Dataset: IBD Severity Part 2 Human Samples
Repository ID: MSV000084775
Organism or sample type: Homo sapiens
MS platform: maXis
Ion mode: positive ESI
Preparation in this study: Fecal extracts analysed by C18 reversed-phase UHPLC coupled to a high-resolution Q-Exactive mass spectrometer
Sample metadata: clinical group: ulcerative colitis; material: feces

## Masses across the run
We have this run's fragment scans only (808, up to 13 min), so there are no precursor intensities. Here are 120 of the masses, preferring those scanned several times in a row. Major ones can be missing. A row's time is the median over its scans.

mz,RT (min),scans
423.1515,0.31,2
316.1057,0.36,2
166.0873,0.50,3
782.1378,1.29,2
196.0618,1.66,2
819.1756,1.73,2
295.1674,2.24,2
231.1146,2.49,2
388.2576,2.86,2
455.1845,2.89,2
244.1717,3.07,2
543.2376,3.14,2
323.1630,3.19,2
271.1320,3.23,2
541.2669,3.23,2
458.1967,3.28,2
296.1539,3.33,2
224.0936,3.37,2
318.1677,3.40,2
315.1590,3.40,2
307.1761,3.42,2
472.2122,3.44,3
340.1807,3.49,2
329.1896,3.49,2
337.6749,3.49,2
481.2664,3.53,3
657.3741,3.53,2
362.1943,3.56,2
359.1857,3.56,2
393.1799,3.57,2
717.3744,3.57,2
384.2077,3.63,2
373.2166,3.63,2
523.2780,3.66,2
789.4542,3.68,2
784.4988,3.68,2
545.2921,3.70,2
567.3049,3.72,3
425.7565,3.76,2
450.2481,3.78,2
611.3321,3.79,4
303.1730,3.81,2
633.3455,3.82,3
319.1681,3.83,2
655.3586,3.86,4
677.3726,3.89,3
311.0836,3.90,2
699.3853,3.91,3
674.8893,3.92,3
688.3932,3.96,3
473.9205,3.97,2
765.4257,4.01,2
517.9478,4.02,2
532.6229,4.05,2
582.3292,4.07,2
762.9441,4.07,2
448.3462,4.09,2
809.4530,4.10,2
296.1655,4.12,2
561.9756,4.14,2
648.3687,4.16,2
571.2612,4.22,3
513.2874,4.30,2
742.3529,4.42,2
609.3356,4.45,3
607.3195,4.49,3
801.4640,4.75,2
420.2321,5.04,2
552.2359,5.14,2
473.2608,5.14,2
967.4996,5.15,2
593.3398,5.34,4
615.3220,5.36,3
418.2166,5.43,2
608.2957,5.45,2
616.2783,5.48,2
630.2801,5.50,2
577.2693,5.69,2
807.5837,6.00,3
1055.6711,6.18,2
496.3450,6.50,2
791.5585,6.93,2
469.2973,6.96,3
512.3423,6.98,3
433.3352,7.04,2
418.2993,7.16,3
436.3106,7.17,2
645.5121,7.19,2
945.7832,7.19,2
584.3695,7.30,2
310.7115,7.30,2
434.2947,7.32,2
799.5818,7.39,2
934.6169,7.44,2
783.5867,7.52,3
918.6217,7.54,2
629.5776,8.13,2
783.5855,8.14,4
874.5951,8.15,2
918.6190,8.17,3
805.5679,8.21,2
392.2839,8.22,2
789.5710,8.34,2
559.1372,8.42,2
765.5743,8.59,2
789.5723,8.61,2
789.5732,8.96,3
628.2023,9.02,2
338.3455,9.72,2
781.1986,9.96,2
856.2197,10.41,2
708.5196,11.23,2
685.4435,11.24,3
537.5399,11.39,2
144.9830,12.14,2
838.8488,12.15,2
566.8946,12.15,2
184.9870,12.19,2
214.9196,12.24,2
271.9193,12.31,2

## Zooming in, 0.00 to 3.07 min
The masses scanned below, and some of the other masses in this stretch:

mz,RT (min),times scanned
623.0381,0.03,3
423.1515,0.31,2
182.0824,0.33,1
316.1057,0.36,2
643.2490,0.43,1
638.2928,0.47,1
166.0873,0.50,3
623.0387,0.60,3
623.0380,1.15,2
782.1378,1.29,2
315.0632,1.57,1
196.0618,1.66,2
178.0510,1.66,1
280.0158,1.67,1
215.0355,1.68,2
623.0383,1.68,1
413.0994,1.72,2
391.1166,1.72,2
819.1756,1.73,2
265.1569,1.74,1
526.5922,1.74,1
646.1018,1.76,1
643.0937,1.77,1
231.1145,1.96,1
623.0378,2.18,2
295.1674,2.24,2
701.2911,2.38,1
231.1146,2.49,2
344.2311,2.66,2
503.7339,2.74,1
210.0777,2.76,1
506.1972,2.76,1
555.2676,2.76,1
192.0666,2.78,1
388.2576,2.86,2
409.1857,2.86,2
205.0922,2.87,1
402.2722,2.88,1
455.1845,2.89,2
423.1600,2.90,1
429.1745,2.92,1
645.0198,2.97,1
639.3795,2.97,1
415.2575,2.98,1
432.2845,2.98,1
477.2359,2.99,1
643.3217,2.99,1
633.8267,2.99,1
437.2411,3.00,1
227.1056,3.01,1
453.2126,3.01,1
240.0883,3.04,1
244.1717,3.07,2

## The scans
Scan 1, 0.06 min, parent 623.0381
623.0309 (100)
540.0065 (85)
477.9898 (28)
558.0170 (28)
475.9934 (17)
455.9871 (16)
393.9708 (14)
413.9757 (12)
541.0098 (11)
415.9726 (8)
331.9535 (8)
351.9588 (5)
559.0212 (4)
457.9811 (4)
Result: Reads as inorganic or metal-containing ion. A better scan would help confirm this. Estimated probability 0.78.

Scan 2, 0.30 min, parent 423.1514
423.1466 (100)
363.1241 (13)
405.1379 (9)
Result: Ion C15H28NaO12+, likely [M+Na]+ of C15H28O12; structure open. A better scan would help confirm this. Estimated probability 0.87.
Peak assignments:
- 363.1241 = C13H24NaO10+ (C2H4O2 lost)
- 423.1466 = C15H28NaO12+ (precursor)

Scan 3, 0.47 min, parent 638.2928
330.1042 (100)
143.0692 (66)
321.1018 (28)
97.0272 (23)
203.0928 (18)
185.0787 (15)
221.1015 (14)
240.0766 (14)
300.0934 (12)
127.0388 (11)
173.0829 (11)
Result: Low-mass fragments fit 143.0692 C7H11O3+, 127.0388 C6H7O3+.

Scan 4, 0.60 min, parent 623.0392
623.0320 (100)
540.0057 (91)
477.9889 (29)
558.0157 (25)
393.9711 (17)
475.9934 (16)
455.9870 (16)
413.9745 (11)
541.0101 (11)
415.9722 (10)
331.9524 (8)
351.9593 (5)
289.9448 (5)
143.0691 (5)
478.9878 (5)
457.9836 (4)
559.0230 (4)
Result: Reads as inorganic or metal-containing ion. A better scan would help confirm this. Estimated probability 0.78.

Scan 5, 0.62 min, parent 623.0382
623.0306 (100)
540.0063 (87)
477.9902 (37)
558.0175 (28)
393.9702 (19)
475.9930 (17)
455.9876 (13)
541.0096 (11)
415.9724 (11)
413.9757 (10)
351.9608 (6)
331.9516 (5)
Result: Reads as inorganic or metal-containing ion. A better scan would help confirm this. Estimated probability 0.78.

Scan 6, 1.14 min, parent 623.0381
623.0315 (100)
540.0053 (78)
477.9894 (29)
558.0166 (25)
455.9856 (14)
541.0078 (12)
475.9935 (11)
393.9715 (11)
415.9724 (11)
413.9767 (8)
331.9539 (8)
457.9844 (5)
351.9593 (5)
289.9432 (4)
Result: Reads as inorganic or metal-containing ion. A better scan would help confirm this. Estimated probability 0.78.

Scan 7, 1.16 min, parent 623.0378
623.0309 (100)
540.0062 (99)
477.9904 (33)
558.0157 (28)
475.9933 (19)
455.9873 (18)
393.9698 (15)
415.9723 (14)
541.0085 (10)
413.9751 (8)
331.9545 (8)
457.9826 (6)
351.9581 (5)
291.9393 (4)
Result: Reads as inorganic or metal-containing ion. A better scan would help confirm this. Estimated probability 0.78.

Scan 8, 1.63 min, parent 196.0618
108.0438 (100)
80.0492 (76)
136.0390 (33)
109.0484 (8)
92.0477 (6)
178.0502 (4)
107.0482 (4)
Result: [M+H]+ of C9H9NO4, probably N-Acetyl Mesalazine, CC(=O)Nc1ccc(O)c(C(=O)O)c1. Estimated probability 0.83. Class: Benzene and substituted derivatives.
Chance of each structure for C9H9NO4 [M+H]+:
- 0.83 N-Acetyl Mesalazine, CC(=O)Nc1ccc(O)c(C(=O)O)c1
- 0.17 something else
Peak assignments:
- 80.0492 = C5H6N+ (C4H4O4 lost)
- 107.0482 = C7H7O+ (C2H3NO3 lost)
- 108.0438 = C6H6NO+ (C3H4O3 lost)
- 136.0390 = C7H6NO2+ (C2H4O2 lost)

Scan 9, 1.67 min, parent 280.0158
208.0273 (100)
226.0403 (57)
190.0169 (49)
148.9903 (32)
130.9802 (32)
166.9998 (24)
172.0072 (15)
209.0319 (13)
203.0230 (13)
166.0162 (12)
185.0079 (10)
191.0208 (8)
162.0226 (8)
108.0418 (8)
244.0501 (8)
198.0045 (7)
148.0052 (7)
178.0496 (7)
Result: Reads as metal adduct ion. Estimated probability 0.79.

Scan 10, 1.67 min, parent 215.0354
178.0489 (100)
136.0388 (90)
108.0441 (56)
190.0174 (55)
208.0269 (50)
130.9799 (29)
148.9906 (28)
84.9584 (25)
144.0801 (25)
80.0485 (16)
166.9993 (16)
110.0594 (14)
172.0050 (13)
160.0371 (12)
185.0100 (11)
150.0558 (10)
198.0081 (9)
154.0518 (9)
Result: Reads as calcium adduct ion (CaC6H11N2O4+). Estimated probability 0.74.

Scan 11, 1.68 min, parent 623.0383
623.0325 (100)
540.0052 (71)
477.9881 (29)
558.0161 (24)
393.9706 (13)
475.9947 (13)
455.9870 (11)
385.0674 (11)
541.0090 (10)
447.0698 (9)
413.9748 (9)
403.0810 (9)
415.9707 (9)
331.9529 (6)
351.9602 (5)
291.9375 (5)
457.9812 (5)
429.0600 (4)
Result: Reads as inorganic or metal-containing ion. A better scan would help confirm this. Estimated probability 0.78.

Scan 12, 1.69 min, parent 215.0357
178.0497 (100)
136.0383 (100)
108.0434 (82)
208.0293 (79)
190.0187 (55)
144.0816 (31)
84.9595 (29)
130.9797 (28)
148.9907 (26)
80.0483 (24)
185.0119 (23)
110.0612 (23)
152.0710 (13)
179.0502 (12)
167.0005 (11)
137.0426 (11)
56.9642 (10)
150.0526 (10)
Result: Reads as calcium adduct ion (CaC6H11N2O4+). Estimated probability 0.74.

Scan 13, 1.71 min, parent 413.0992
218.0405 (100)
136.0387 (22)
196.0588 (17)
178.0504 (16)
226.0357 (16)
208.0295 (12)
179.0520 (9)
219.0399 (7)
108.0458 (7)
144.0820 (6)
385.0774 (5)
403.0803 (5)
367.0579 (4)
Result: Appears at about the same time as scan 8, and the two masses fit one molecule, C9H9NO4, as [M+H]+ there and [2M+Na]+ here. That would make the ion C18H18N2NaO8+.
Peak assignments:
- 136.0387 = C7H6NO2+
- 196.0588 = C9H10NO4+
- 218.0405 = C9H9NNaO4+ (C9H9NO4 lost)
- 219.0399 = C13H8NaO2+ (C5H10N2O6 lost)

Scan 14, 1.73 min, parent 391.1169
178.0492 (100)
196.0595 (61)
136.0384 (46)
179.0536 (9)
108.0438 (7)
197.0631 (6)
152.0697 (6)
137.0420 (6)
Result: Elutes with scan 8, and together they fit one molecule, C9H9NO4, as [M+H]+ there and [2M+H]+ here. The ion is then C18H19N2O8+.
Peak assignments:
- 108.0438 = C6H6NO+
- 136.0384 = C7H6NO2+
- 152.0697 = C8H10NO2+
- 178.0492 = C9H8NO3+
- 196.0595 = C9H10NO4+ (C9H9NO4 lost)

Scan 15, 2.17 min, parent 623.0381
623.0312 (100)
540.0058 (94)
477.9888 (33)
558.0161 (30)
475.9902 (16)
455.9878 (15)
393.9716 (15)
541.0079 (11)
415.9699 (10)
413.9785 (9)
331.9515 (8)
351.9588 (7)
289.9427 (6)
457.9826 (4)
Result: Reads as inorganic or metal-containing ion. A better scan would help confirm this. Estimated probability 0.78.

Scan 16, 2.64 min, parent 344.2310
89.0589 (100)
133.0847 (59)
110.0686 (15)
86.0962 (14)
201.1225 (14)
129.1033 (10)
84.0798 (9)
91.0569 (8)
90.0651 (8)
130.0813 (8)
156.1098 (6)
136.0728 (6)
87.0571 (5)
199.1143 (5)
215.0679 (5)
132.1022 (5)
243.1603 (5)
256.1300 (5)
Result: [M+NH4]+ of C14H30O8, probably heptaethylene glycol, OCCOCCOCCOCCOCCOCCOCCO. Estimated probability 0.78. Class: Organooxygen compounds.
Chance of each structure for C14H30O8 [M+NH4]+:
- 0.78 heptaethylene glycol, OCCOCCOCCOCCOCCOCCOCCO
- 0.22 something else
Peak assignments:
- 89.0589 = C4H9O2+
- 133.0847 = C6H13O3+

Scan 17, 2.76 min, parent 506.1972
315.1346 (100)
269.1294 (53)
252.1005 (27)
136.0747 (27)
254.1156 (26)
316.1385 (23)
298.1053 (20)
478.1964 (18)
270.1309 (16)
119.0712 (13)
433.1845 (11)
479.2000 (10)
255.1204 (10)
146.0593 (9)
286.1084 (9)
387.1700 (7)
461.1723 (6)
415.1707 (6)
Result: Ion C27H28N3O7+, likely [M+H]+ of C27H27N3O7; structure open. Estimated probability 0.96. Class: Carboxylic acids and derivatives.
Chance of each structure for C27H27N3O7 [M+H]+:
- 0.14 NC1Cc2ccc(O)c(c2)Oc2ccc(cc2)CC(C(=O)O)NC(=O)C(Cc2ccc(O)cc2)NC1=O (in silico)
- 0.03 NC1Cc2ccc(cc2)Oc2cc(ccc2O)CC(C(=O)O)N=C(O)C(Cc2ccc(O)cc2)N=C1O (in silico)
- 0.83 something else
Peak assignments:
- 119.0712 = C8H9N+•
- 136.0747 = C8H10NO+
- 146.0593 = C9H8NO+
- 252.1005 = C16H14NO2+
- 254.1156 = C16H16NO2+
- 269.1294 = C21H17+
- 298.1053 = C17H16NO4+
- 433.1845 = C26H27NO5+•
- 478.1964 = C26H28N3O6+ (CO lost)

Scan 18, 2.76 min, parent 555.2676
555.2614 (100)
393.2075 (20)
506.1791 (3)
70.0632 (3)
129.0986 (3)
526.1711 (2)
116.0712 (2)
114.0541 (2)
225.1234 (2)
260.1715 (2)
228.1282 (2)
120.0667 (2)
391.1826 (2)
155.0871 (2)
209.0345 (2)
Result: Mass differences fit C6H10O5 to 393.2075. Low-mass fragments fit 114.0541 C5H8NO2+.

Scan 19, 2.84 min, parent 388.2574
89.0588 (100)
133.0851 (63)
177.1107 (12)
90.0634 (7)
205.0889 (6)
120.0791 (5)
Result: [M+NH4]+ of C16H34O9, probably Octaethylene glycol, OCCOCCOCCOCCOCCOCCOCCOCCO. Estimated probability 0.90. Class: Organooxygen compounds.
Chance of each structure for C16H34O9 [M+NH4]+:
- 0.90 Octaethylene glycol, OCCOCCOCCOCCOCCOCCOCCOCCO
- 0.10 something else
Peak assignments:
- 89.0588 = C4H9O2+
- 133.0851 = C6H13O3+
- 177.1107 = C8H17O4+

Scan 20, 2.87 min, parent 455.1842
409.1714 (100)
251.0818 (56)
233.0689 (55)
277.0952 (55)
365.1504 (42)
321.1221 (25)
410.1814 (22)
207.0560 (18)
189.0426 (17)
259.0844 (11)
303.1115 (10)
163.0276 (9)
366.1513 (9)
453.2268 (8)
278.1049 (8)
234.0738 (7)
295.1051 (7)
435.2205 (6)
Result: Reads as metal adduct ion. Estimated probability 0.56.

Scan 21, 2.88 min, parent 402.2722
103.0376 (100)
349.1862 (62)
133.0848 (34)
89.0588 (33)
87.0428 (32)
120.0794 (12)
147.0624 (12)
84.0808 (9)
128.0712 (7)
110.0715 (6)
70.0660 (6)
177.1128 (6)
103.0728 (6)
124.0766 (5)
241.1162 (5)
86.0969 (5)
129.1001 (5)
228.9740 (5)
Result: Low-mass fragments fit 120.0794 C8H10N+, 103.0376 C4H7O3+, 89.0588 C4H9O2+, 87.0428 C4H7O2+, 84.0808 C5H10N+. Often a marker: 89.0588 (polyethylene glycol unit); isomers are possible.

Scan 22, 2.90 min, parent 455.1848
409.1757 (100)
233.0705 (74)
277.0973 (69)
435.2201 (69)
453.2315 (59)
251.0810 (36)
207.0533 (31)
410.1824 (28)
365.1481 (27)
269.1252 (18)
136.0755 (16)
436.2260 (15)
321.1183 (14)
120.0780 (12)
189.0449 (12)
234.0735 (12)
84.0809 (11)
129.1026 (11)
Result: Low-mass fragments fit 136.0755 C8H10NO+, 84.0809 C5H10N+. Often a marker: 136.0755 (tyrosine immonium); isomers are possible.

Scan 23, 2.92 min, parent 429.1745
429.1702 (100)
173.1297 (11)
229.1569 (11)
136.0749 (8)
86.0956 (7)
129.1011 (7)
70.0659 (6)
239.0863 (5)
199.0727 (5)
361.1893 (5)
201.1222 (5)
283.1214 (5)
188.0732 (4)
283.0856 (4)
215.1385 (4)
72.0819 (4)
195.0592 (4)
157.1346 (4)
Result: Low-mass fragments fit 136.0749 C8H10NO+, 86.0956 C5H12N+. Often a marker: 136.0749 (tyrosine immonium), 86.0956 (leucine or isoleucine immonium); isomers are possible.

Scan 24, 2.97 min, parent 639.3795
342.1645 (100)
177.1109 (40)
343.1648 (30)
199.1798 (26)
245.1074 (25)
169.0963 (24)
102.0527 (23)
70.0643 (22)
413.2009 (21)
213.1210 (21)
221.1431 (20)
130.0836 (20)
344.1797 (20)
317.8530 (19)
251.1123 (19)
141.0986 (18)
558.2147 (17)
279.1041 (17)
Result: Ion C30H51N6O9+, likely [M+H]+ of C30H50N6O9; structure open. A better scan would help confirm this. Estimated probability 0.77.
Peak assignments:
- 70.0643 = C4H8N+
- 169.0963 = C8H13N2O2+
- 177.1109 = C8H17O4+
- 199.1798 = C11H23N2O+
- 213.1210 = C10H17N2O3+
- 245.1074 = C5H17N4O7+
- 251.1123 = C11H15N4O3+
- 342.1645 = C15H24N3O6+
- 343.1648 = C20H19N6+
- 344.1797 = C15H26N3O6+
- 413.2009 = C18H29N4O7+

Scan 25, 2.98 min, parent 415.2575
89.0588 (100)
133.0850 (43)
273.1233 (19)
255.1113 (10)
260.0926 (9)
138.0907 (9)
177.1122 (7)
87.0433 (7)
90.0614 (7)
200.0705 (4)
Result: [M+H]+ of C18H38O10; a weak lead is Nonaethylene glycol, OCCOCCOCCOCCOCCOCCOCCOCCOCCO or something close to it. This ion alone may not settle the call. Estimated probability 0.50.
Peak assignments:
- 87.0433 = C4H7O2+
- 89.0588 = C4H9O2+
- 133.0850 = C6H13O3+

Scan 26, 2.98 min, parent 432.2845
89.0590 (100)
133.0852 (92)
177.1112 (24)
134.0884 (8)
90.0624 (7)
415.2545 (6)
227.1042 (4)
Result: Elutes with scan 25, and the two masses fit one molecule, C18H38O10, as [M+H]+ there and [M+NH4]+ here. [M+NH4]+ of C18H38O10, probably Nonaethylene glycol, OCCOCCOCCOCCOCCOCCOCCOCCOCCO. Estimated probability 0.87. Class: Organooxygen compounds.
Chance of each structure for C18H38O10 [M+NH4]+:
- 0.87 Nonaethylene glycol, OCCOCCOCCOCCOCCOCCOCCOCCOCCO
- 0.13 something else
Peak assignments:
- 89.0590 = C4H9O2+
- 133.0852 = C6H13O3+
- 177.1112 = C8H17O4+
- 227.1042 = C15H15O2+

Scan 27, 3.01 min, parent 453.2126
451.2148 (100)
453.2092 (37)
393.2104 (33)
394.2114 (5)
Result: Appears at about the same time as scan 26, and together they fit one molecule, C18H38O10, as [M+NH4]+ there and [M+K]+ here. That would make the ion C18H38KO10+.

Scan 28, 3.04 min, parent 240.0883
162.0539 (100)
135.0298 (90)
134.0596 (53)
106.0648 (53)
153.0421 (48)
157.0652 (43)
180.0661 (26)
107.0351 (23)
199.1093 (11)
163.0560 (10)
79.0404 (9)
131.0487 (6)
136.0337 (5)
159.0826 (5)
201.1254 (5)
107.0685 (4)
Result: Ion C11H14NO5+, likely [M+H]+ of C11H13NO5; structure open. Estimated probability 0.97. Class: Carboxylic acids and derivatives.
Peak assignments:
- 106.0648 = C7H8N+ (C4H6O5 lost)
- 107.0351 = C6H5NO+•
- 131.0487 = C9H7O+ (C2H7NO4 lost)
- 134.0596 = C8H8NO+ (C3H6O4 lost)
- 135.0298 = C7H5NO2+•
- 162.0539 = C9H8NO2+ (C2H6O3 lost)

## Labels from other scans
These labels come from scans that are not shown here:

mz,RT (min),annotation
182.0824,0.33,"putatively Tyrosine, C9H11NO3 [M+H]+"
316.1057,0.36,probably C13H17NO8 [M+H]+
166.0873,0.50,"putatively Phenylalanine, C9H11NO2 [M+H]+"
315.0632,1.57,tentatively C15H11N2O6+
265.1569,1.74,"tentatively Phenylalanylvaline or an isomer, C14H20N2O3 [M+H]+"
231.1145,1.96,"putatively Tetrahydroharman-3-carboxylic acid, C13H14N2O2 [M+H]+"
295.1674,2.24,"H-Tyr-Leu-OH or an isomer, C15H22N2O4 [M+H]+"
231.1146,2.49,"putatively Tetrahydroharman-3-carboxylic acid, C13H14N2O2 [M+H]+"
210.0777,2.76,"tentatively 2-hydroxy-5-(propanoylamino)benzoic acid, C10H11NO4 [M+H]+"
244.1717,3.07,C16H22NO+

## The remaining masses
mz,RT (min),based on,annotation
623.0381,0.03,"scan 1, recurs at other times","probably an inorganic or metal-containing ion (perhaps background, or a peak's tail)"
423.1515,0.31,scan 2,probably C15H28O12 [M+Na]+
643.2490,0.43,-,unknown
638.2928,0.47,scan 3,unknown
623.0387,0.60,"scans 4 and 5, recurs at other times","probably an inorganic or metal-containing ion (perhaps background, or a peak's tail)"
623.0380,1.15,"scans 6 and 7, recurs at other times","probably an inorganic or metal-containing ion (perhaps background, or a peak's tail)"
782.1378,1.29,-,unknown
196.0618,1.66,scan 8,"likely N-Acetyl Mesalazine, C9H9NO4 [M+H]+"
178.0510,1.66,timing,probably [M+H-H2O]+ of the molecule that gives 196.0618 (likely N-Acetyl Mesalazine)
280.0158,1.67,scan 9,probably a metal adduct ion
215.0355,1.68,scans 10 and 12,probably a calcium adduct ion
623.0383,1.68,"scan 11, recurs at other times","probably an inorganic or metal-containing ion (perhaps background, or a peak's tail)"
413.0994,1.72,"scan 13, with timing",probably [2M+Na]+ of the molecule that gives 196.0618 (likely N-Acetyl Mesalazine)
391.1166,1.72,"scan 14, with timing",probably [2M+H]+ of the molecule that gives 196.0618 (likely N-Acetyl Mesalazine)
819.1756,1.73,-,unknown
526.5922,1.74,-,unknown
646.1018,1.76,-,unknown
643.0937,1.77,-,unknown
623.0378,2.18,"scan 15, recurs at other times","probably an inorganic or metal-containing ion (perhaps background, or a peak's tail)"
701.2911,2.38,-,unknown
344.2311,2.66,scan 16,"likely heptaethylene glycol, C14H30O8 [M+NH4]+, usually a lab contaminant"
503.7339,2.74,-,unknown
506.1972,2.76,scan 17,probably C27H27N3O7 [M+H]+
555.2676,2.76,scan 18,unknown
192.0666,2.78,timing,probably [M+H-H2O]+ of the molecule that gives 210.0777 (tentatively 2-hydroxy-5-(propanoylamino)benzoic acid)
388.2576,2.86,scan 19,"likely Octaethylene glycol, C16H34O9 [M+NH4]+, usually a lab contaminant"
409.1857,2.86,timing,"probably [M+K]+ of the molecule that gives 388.2576 (likely Octaethylene glycol), usually a lab contaminant"
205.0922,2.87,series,"probably an ethoxylated polymer, one of a series with steps of C2H4O"
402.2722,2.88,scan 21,unknown
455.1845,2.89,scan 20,probably a metal adduct ion
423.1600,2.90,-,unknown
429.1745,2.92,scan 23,unknown
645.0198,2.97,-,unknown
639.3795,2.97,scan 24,probably C30H50N6O9 [M+H]+
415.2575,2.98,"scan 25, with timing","probably [M+H]+ of the molecule that gives 432.2845 (likely Nonaethylene glycol), usually a lab contaminant"
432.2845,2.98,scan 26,"likely Nonaethylene glycol, C18H38O10 [M+NH4]+, usually a lab contaminant"
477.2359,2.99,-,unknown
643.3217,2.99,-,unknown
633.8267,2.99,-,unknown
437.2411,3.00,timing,"probably [M+Na]+ of the molecule that gives 432.2845 (likely Nonaethylene glycol), usually a lab contaminant"
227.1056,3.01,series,"probably an ethoxylated polymer, one of a series with steps of C2H4O"
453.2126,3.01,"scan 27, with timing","probably [M+K]+ of the molecule that gives 432.2845 (likely Nonaethylene glycol), usually a lab contaminant"
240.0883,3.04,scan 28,probably C11H13NO5 [M+H]+

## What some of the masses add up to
- At 1.66 min, 4 masses probably come from one molecule, likely N-Acetyl Mesalazine (C9H9NO4): 196.0618 [M+H]+, 178.0510 [M+H-H2O]+, 391.1166 [2M+H]+ and 413.0994 [2M+Na]+.
- At 2.76 min, 2 masses probably come from one molecule, tentatively 2-hydroxy-5-(propanoylamino)benzoic acid (C10H11NO4): 210.0777 [M+H]+ and 192.0666 [M+H-H2O]+.
- At 2.86 min, 2 masses probably come from one molecule, likely Octaethylene glycol (C16H34O9), usually a lab contaminant: 388.2576 [M+NH4]+ and 409.1857 [M+K]+.
- At 2.98 min, 4 masses probably come from one molecule, likely Nonaethylene glycol (C18H38O10), usually a lab contaminant: 432.2845 [M+NH4]+, 415.2575 [M+H]+, 437.2411 [M+Na]+ and 453.2126 [M+K]+.